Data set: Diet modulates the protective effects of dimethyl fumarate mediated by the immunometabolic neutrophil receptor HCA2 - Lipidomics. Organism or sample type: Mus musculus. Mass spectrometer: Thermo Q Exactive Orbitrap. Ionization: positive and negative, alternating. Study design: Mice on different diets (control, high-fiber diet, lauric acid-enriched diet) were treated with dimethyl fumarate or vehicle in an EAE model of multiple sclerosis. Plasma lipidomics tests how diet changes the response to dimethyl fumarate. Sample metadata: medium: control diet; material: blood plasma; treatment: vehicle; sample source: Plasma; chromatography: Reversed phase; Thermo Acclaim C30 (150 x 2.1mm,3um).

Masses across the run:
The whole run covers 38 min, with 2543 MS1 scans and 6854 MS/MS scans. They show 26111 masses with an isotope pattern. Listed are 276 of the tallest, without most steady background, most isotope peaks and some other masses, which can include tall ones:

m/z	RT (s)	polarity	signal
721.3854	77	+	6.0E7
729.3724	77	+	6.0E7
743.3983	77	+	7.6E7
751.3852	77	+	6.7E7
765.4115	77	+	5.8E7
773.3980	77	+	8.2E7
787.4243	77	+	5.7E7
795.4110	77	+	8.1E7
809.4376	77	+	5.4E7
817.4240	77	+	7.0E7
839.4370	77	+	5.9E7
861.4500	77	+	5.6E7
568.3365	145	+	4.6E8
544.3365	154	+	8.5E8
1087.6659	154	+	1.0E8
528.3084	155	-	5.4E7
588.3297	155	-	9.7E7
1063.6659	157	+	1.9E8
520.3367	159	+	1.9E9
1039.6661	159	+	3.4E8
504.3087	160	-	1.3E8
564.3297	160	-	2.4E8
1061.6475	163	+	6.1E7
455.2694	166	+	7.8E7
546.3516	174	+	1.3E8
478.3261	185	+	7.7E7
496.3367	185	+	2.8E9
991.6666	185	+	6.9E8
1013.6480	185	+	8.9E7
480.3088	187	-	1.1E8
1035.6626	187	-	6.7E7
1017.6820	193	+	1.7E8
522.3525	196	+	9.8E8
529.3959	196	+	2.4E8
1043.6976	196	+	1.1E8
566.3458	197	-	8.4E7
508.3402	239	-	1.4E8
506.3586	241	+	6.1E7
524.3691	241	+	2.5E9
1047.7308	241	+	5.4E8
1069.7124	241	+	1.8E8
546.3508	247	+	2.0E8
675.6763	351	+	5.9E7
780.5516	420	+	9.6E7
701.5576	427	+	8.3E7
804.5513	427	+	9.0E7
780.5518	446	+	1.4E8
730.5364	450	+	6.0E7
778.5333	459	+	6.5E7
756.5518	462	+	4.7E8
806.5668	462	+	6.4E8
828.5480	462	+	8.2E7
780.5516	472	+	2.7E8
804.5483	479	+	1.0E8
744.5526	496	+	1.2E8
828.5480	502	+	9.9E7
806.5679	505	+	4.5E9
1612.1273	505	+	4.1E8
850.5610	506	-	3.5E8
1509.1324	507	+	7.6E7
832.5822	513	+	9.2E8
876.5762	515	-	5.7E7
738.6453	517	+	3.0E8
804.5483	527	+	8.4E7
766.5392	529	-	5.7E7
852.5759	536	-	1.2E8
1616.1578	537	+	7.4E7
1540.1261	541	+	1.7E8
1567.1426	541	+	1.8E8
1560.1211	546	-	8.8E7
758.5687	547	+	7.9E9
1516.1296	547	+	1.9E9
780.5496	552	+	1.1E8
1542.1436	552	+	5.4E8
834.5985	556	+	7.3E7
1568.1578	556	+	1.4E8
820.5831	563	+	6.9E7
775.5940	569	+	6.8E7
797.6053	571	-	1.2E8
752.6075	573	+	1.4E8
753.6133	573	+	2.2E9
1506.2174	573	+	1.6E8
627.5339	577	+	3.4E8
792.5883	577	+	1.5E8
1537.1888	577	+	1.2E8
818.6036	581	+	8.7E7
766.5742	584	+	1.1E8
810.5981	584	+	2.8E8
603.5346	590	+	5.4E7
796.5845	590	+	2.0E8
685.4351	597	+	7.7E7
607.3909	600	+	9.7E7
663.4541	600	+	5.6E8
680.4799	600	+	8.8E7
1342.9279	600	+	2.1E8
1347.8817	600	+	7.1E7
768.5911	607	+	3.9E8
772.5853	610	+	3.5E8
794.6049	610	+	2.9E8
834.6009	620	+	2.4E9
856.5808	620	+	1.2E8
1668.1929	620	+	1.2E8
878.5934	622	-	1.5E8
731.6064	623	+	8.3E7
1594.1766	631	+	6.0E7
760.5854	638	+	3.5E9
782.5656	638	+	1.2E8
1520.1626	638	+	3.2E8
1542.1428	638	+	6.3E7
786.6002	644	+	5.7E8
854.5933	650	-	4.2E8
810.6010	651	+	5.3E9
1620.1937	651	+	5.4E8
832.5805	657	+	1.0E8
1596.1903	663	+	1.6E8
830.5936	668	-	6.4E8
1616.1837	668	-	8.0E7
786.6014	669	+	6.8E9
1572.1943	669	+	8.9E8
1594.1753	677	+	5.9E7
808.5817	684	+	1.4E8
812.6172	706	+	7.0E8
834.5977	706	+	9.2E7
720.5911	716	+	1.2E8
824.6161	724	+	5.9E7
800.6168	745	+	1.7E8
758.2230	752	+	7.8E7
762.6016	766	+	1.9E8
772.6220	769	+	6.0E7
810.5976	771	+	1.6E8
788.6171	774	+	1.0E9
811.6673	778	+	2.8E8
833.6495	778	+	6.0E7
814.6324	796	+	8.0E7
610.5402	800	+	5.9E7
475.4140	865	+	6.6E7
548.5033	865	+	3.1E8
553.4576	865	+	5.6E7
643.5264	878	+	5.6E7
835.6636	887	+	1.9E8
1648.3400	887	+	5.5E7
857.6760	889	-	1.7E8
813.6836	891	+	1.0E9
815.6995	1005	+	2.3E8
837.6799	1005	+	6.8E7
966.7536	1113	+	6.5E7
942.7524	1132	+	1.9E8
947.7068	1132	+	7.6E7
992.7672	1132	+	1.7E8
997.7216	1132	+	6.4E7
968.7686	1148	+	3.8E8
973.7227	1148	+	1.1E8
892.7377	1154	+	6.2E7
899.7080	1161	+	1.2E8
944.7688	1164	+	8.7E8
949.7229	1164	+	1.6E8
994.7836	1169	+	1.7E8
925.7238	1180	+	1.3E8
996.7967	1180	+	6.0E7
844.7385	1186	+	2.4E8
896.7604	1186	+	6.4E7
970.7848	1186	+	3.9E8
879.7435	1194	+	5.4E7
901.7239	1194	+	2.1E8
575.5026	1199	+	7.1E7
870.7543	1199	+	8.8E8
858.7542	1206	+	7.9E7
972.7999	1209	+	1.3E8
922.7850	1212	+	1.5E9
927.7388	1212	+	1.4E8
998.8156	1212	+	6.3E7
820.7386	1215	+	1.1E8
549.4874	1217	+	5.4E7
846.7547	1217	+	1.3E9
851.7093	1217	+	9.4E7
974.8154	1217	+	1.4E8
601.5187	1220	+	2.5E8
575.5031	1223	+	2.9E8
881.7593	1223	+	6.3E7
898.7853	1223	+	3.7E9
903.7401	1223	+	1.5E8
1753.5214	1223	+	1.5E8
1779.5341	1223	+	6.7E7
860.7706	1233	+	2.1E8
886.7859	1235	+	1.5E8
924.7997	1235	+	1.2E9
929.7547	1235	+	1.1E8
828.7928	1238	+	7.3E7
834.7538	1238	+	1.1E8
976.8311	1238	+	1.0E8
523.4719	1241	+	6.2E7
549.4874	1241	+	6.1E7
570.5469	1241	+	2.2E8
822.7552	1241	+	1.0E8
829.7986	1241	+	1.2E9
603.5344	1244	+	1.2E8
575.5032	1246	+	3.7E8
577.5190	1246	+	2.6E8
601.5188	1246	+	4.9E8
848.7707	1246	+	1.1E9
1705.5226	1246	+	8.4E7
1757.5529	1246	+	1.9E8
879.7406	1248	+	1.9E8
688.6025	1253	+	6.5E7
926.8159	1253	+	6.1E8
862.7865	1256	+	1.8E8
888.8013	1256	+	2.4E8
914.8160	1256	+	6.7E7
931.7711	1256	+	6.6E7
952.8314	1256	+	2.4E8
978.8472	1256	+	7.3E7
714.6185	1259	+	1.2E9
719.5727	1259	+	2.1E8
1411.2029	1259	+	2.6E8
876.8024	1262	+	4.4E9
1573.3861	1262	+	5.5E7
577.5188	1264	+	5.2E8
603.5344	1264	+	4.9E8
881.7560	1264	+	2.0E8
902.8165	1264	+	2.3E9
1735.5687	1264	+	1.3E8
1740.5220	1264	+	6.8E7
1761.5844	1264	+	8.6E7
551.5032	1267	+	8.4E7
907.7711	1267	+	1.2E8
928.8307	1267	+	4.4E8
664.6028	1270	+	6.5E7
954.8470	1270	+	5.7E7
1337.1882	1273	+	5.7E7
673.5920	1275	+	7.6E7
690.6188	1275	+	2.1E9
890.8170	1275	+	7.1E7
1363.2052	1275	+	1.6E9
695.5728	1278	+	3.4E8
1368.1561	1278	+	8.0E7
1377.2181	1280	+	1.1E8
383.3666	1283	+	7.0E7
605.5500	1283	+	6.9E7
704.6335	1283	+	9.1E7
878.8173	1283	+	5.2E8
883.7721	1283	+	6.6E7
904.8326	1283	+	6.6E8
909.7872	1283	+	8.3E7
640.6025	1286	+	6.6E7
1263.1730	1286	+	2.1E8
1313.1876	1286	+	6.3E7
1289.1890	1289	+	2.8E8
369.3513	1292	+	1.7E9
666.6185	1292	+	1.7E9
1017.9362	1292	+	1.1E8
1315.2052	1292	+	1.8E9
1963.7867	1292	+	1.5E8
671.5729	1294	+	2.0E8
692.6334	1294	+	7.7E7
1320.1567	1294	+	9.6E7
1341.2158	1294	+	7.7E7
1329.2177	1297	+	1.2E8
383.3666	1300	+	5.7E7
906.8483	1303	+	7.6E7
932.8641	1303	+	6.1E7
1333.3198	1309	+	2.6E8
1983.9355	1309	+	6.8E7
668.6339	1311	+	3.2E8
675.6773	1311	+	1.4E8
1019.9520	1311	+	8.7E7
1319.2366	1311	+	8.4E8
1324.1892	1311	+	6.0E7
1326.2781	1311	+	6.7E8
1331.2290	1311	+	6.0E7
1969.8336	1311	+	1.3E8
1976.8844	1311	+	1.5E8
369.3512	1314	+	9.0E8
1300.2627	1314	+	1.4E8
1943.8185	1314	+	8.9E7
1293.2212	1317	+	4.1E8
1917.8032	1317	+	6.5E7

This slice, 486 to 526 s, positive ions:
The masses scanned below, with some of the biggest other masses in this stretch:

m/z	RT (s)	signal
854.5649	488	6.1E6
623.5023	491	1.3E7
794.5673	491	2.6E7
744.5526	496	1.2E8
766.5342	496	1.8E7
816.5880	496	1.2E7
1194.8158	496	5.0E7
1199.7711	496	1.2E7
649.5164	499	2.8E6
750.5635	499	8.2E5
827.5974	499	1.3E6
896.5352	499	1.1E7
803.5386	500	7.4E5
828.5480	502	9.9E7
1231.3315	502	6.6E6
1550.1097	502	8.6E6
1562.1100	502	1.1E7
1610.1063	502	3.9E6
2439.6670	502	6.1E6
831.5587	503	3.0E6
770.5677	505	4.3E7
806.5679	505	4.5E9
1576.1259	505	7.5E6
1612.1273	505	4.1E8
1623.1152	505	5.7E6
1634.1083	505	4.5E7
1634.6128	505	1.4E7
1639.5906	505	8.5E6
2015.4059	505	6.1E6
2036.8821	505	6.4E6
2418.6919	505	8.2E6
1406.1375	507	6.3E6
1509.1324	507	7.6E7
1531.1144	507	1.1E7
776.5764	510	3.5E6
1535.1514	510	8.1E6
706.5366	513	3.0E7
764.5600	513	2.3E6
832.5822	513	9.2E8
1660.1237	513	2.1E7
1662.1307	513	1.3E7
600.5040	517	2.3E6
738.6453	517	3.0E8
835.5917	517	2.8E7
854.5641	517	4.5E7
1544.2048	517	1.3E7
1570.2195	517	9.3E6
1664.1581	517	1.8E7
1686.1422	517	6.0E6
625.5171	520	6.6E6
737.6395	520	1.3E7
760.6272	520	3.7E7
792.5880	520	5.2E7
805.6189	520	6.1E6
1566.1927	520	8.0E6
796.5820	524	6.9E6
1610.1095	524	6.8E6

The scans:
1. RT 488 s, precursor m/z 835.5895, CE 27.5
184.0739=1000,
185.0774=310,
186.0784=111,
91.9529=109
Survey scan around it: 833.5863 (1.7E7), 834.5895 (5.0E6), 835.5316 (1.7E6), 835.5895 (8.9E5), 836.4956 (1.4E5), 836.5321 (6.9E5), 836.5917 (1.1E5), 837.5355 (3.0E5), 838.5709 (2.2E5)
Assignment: Best ion formula, uncertain: C47H84N2O8P+. The spectrum may be mixed.
Fragment ions: 184.0739 C5H15NO4P+

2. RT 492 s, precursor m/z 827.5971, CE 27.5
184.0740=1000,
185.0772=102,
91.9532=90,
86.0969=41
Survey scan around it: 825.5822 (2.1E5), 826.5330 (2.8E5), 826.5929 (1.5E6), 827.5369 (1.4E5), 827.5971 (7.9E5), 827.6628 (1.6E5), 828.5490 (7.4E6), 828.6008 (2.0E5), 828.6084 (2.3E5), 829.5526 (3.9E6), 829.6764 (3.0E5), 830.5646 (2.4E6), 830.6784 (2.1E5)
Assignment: Probably PC 38:4;O, C46H84NO9P, as [M+H]+. What was isolated is the M+1 isotope of that ion.

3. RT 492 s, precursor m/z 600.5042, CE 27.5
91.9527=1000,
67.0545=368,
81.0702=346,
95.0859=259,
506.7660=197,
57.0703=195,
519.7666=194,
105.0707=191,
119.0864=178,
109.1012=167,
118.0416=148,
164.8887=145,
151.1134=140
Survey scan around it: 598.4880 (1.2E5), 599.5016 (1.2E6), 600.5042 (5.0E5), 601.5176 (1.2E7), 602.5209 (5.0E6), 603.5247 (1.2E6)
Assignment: Fragments with one fitting formula: 151.1134 C10H15O+, 119.0864 C9H11+, 109.1012 C8H13+, 105.0707 C8H9+, 95.0859 C7H11+, 81.0702 C6H9+, 67.0545 C5H7+, 57.0703 C4H9+.

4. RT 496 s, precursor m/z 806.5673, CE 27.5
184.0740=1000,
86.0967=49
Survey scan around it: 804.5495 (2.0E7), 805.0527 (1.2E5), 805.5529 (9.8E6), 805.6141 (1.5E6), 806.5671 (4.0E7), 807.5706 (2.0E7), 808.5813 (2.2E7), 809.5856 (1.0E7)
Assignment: Lipid PC 38:6 (C46H80NO8P, [M+H]+); chains and positions are not fixed.
Fragment ions: 86.0967 C5H12N+; 184.0740 C5H15NO4P+

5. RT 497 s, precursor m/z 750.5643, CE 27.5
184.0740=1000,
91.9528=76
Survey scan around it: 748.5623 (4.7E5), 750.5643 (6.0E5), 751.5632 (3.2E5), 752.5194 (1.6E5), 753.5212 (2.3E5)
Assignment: The ion is C40H81NO9P+. Class: Glycerophospholipids. A better scan would help confirm this.
Fragment ions: 184.0740 C5H15NO4P+

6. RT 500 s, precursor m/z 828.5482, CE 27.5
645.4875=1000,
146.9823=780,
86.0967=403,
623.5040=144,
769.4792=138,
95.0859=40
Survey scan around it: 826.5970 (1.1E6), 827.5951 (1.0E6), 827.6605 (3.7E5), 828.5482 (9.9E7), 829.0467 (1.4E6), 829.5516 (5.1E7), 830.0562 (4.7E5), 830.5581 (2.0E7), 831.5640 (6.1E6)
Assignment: Comes out with scan 4, and together they fit one molecule, C46H80NO8P, as [M+H]+ there and [M+Na]+ here. So this ion is probably C46H80NNaO8P+.
Fragment ions: 86.0967 C5H12N+; 95.0859 C7H11+; 146.9823 C2H5NaO4P+; 769.4792 C43H71NaO8P+ loss of C3H9N

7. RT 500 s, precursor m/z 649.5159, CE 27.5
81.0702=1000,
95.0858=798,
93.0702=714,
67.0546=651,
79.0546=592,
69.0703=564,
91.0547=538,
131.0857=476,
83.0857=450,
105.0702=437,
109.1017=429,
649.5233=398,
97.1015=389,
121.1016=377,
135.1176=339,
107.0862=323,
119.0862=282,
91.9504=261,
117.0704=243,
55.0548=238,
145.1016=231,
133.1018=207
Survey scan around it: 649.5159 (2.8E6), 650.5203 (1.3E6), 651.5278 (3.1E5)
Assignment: C43H69O4+; most likely C43H70O5 as [M+H-H2O]+. No structure assigned. Class: Glycerolipids.
Fragment ions: 55.0548 C4H7+; 67.0546 C5H7+; 69.0703 C5H9+; 79.0546 C6H7+; 81.0702 C6H9+; 83.0857 C6H11+; 91.0547 C7H7+; 93.0702 C7H9+; 95.0858 C7H11+; 97.1015 C7H13+; 105.0702 C8H9+; 107.0862 C8H11+; 109.1017 C8H13+; 117.0704 C9H9+; 119.0862 C9H11+; 121.1016 C9H13+; 131.0857 C10H11+; 133.1018 C10H13+; 135.1176 C10H15+; 145.1016 C11H13+; 649.5233 C43H69O4+ (precursor)

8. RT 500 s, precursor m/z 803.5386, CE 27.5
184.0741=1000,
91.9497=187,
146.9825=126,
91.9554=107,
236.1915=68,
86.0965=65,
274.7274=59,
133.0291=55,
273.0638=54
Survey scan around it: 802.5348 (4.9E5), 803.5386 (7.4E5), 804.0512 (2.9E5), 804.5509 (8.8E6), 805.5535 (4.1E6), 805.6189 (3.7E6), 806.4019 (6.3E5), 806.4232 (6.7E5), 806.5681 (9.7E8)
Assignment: Best ion formula, uncertain: C44H78NNaO8P+. Class: Glycerophospholipids. What was isolated is the M+1 isotope of that ion.

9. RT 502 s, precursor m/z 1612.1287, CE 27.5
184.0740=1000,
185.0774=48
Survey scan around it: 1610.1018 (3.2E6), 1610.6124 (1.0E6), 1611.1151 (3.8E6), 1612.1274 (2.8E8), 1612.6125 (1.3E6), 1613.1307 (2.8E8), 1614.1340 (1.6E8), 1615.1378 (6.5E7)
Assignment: Appears at about the same time as scan 4, and together they fit one molecule, C46H80NO8P, as [M+H]+ there and [2M+H]+ here. Tentatively the lipid PC 38:6 (C46H80NO8P, [2M+H]+). This ion alone may not settle the call.
Fragment ions: 184.0740 C5H15NO4P+

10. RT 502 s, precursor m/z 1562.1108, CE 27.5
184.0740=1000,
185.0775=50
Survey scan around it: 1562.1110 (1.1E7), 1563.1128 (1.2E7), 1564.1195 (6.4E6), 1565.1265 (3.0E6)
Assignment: Best ion formula, uncertain: C86H160N2NaO16P2+.

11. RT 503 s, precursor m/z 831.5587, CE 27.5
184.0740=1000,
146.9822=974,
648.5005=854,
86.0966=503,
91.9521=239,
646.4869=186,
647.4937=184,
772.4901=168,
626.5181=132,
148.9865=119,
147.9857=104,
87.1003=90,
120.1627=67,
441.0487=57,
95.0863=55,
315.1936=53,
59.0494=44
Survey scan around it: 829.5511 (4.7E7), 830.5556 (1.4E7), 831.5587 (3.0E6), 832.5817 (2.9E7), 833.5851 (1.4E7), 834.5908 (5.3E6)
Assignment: Neutral losses: C3H9N to 772.4901. Fragments with one fitting formula: 95.0863 C7H11+, 86.0966 C5H12N+.

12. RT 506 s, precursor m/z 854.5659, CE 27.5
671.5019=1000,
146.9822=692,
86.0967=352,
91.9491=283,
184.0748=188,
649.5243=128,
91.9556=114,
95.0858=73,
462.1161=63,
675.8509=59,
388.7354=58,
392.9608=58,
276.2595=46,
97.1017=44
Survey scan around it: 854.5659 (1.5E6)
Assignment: C48H82NNaO8P+; most likely C48H82NO8P as [M+Na]+. No structure assigned.
Fragment ions: 86.0967 C5H12N+; 95.0858 C7H11+; 97.1017 C7H13+; 146.9822 C2H5NaO4P+

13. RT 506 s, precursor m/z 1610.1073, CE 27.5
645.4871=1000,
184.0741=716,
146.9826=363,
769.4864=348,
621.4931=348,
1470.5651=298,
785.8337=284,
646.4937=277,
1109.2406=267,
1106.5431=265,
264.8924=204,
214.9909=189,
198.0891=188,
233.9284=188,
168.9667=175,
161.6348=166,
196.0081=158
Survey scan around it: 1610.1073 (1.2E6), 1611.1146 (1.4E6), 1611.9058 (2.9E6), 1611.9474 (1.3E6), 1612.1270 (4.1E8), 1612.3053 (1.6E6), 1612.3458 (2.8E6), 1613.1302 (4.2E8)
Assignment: Best ion formula, uncertain: C90H160N2NaO16P2+. This ion alone may not settle the call. Some main peaks are unassigned, so the spectrum may be mixed.

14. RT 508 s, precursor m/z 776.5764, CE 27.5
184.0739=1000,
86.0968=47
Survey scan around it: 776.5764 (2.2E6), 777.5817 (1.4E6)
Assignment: Probably PC 34:1;O, C42H82NO9P, as [M+H]+.
Fragment ions: 86.0968 C5H12N+; 184.0739 C5H15NO4P+

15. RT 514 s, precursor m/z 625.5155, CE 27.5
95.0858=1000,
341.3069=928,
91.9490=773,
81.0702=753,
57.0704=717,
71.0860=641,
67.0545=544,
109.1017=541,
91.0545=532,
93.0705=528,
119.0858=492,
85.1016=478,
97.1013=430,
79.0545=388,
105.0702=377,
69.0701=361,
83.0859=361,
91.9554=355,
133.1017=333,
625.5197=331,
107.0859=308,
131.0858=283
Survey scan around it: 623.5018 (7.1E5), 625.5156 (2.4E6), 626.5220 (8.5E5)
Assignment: Best ion formula, uncertain: C41H69O4+.
Fragment ions: 57.0704 C4H9+; 67.0545 C5H7+; 69.0701 C5H9+; 71.0860 C5H11+; 79.0545 C6H7+; 81.0702 C6H9+; 83.0859 C6H11+; 85.1016 C6H13+; 91.0545 C7H7+; 93.0705 C7H9+; 95.0858 C7H11+; 97.1013 C7H13+; 105.0702 C8H9+; 107.0859 C8H11+; 109.1017 C8H13+; 119.0858 C9H11+; 131.0858 C10H11+; 133.1017 C10H13+; 341.3069 C21H41O3+; 625.5197 C41H69O4+ (precursor)

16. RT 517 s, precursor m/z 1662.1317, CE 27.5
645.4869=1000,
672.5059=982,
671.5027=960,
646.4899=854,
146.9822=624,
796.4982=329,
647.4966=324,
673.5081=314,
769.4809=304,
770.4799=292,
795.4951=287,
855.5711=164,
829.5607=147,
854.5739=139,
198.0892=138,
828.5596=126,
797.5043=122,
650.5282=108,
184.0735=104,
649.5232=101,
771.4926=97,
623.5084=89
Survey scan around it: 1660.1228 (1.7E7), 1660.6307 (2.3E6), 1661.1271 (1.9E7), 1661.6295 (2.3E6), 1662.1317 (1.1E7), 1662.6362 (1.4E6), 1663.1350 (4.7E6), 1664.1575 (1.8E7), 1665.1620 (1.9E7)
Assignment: Best ion formula, uncertain: C94H164N2NaO16P2+. This ion alone may not settle the call. Some main peaks are unassigned, so the spectrum may be mixed.

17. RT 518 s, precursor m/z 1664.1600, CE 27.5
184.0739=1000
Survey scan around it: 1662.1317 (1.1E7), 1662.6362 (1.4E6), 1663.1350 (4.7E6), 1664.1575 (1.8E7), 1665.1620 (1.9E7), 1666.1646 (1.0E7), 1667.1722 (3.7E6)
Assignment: Lipid PC 40:7 (C48H82NO8P, [2M+H]+); chains and positions are not fixed. This ion alone may not settle the call.
Fragment ions: 184.0739 C5H15NO4P+

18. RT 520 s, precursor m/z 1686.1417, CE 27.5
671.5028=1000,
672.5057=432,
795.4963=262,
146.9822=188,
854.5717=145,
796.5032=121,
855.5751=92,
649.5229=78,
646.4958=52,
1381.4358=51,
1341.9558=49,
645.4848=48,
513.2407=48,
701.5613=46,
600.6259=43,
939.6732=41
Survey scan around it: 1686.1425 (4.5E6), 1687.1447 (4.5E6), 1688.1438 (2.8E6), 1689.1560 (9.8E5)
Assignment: Comes out with scan 17, and the two masses fit one molecule, C48H82NO8P, as [2M+H]+ there and [2M+Na]+ here. So this ion is probably C96H164N2NaO16P2+.

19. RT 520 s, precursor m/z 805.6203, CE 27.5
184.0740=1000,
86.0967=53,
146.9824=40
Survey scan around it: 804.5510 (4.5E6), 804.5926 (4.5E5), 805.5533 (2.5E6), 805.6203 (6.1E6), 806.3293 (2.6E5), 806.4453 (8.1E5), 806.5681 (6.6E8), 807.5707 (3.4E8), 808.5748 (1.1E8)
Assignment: Best ion formula, uncertain: C45H87N2NaO6P+. The call may need more than this one scan.
Fragment ions: 86.0967 C5H12N+; 146.9824 C2H5NaO4P+

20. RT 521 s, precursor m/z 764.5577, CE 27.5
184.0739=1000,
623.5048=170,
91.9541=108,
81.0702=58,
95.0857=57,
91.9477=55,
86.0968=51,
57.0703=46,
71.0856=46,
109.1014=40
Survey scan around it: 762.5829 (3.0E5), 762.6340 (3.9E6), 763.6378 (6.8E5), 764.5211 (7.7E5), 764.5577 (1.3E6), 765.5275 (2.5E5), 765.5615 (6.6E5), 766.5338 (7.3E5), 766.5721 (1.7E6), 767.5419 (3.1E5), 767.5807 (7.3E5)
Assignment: C44H79NO7P+; most likely C44H78NO7P as [M+H]+. No structure assigned.
Fragment ions: 57.0703 C4H9+; 71.0856 C5H11+; 81.0702 C6H9+; 86.0968 C5H12N+; 95.0857 C7H11+; 109.1014 C8H13+; 184.0739 C5H15NO4P+

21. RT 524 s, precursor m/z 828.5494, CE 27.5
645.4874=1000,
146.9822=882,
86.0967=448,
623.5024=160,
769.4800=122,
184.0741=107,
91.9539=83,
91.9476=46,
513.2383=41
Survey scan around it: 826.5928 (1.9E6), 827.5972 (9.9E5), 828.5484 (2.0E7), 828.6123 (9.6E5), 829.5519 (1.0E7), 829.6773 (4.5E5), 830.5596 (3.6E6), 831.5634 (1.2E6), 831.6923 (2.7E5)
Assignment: This mass peaks at the same time as that of scan 4, and the two masses fit one molecule, C46H80NO8P, as [M+H]+ there and [M+Na]+ here. So this ion is probably C46H80NNaO8P+.
Fragment ions: 86.0967 C5H12N+; 146.9822 C2H5NaO4P+; 513.2383 C27H39NaO6P+; 769.4800 C43H71NaO8P+ loss of C3H9N

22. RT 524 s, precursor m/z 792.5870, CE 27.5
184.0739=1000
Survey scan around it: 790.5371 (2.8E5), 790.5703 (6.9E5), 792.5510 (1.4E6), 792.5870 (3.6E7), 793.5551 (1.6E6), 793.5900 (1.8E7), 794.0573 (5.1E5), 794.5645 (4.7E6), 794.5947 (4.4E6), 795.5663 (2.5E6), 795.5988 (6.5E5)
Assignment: Probably PC O-38:6, C46H82NO7P, as [M+H]+.
Fragment ions: 184.0739 C5H15NO4P+

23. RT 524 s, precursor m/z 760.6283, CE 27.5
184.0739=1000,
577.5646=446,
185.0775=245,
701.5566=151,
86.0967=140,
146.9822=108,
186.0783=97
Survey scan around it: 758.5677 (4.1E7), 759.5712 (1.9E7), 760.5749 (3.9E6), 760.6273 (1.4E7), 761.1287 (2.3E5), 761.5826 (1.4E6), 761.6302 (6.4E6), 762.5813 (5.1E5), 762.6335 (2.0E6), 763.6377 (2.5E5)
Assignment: Neutral losses: C3H9N to 701.5566. Fragments with one fitting formula: 86.0967 C5H12N+.

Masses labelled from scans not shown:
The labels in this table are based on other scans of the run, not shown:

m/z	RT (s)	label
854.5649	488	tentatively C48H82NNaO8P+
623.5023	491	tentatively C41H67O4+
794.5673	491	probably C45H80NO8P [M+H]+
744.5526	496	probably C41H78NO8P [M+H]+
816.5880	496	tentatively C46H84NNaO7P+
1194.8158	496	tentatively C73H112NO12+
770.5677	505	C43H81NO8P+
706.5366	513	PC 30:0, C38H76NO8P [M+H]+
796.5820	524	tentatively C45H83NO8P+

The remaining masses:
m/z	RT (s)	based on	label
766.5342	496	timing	probably [M+Na]+ of the molecule that gives 744.5526 (C41H78NO8P)
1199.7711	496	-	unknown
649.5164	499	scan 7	probably C43H70O5 [M+H-H2O]+
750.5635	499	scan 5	probably C40H81NO9P+
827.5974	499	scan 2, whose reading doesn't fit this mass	unknown
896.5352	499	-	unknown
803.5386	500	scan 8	perhaps an isotope peak of C44H78NNaO8P+
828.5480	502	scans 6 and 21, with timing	probably [M+Na]+ of the molecule that gives 806.5679 (PC 38:6)
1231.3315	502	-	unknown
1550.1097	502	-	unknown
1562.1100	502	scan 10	tentatively C86H160N2NaO16P2+
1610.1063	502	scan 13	tentatively C90H160N2NaO16P2+ (the spectrum may be mixed)
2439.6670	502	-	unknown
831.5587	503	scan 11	unknown
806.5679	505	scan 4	PC 38:6, C46H80NO8P [M+H]+
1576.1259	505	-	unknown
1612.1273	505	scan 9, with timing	probably [2M+H]+ of the molecule that gives 806.5679 (PC 38:6)
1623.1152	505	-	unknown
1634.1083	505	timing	probably [2M+Na]+ of the molecule that gives 806.5679 (PC 38:6)
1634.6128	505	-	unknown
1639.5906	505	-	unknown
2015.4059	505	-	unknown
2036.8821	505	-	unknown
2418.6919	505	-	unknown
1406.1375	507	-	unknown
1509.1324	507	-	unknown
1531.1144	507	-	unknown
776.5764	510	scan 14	likely PC 34:1;O, C42H82NO9P [M+H]+
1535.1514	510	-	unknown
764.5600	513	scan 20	probably C44H78NO7P [M+H]+
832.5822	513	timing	probably [M+H]+ of the molecule that gives 1664.1581 (likely PC 40:7)
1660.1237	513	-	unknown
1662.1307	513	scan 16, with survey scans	probably an isotope peak of 1660.1237, and not the ion that its scan alone suggests
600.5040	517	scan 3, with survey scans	probably an isotope peak of 599.5016
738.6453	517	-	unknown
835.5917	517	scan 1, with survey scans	probably an isotope peak of 832.5822, and not the ion that its scan alone suggests
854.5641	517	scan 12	probably C48H82NO8P [M+Na]+
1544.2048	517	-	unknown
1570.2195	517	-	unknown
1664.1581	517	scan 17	likely PC 40:7, C48H82NO8P [2M+H]+
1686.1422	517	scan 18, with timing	probably [2M+Na]+ of the molecule that gives 1664.1581 (likely PC 40:7)
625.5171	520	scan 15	tentatively C41H69O4+
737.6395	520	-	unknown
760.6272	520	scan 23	unknown
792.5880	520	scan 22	likely PC O-38:6, C46H82NO7P [M+H]+
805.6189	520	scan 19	tentatively C45H87N2NaO6P+
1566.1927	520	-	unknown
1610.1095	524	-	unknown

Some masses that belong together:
- At 496 s, 2 masses probably come from one molecule, C41H78NO8P: 744.5526 [M+H]+ and 766.5342 [M+Na]+.
- At 505 s, 4 masses probably come from one molecule, PC 38:6 (C46H80NO8P): 806.5679 [M+H]+, 828.5480 [M+Na]+, 1612.1273 [2M+H]+ and 1634.1083 [2M+Na]+.
- At 517 s, 3 masses probably come from one molecule, likely PC 40:7 (C48H82NO8P): 1664.1581 [2M+H]+, 832.5822 [M+H]+ and 1686.1422 [2M+Na]+.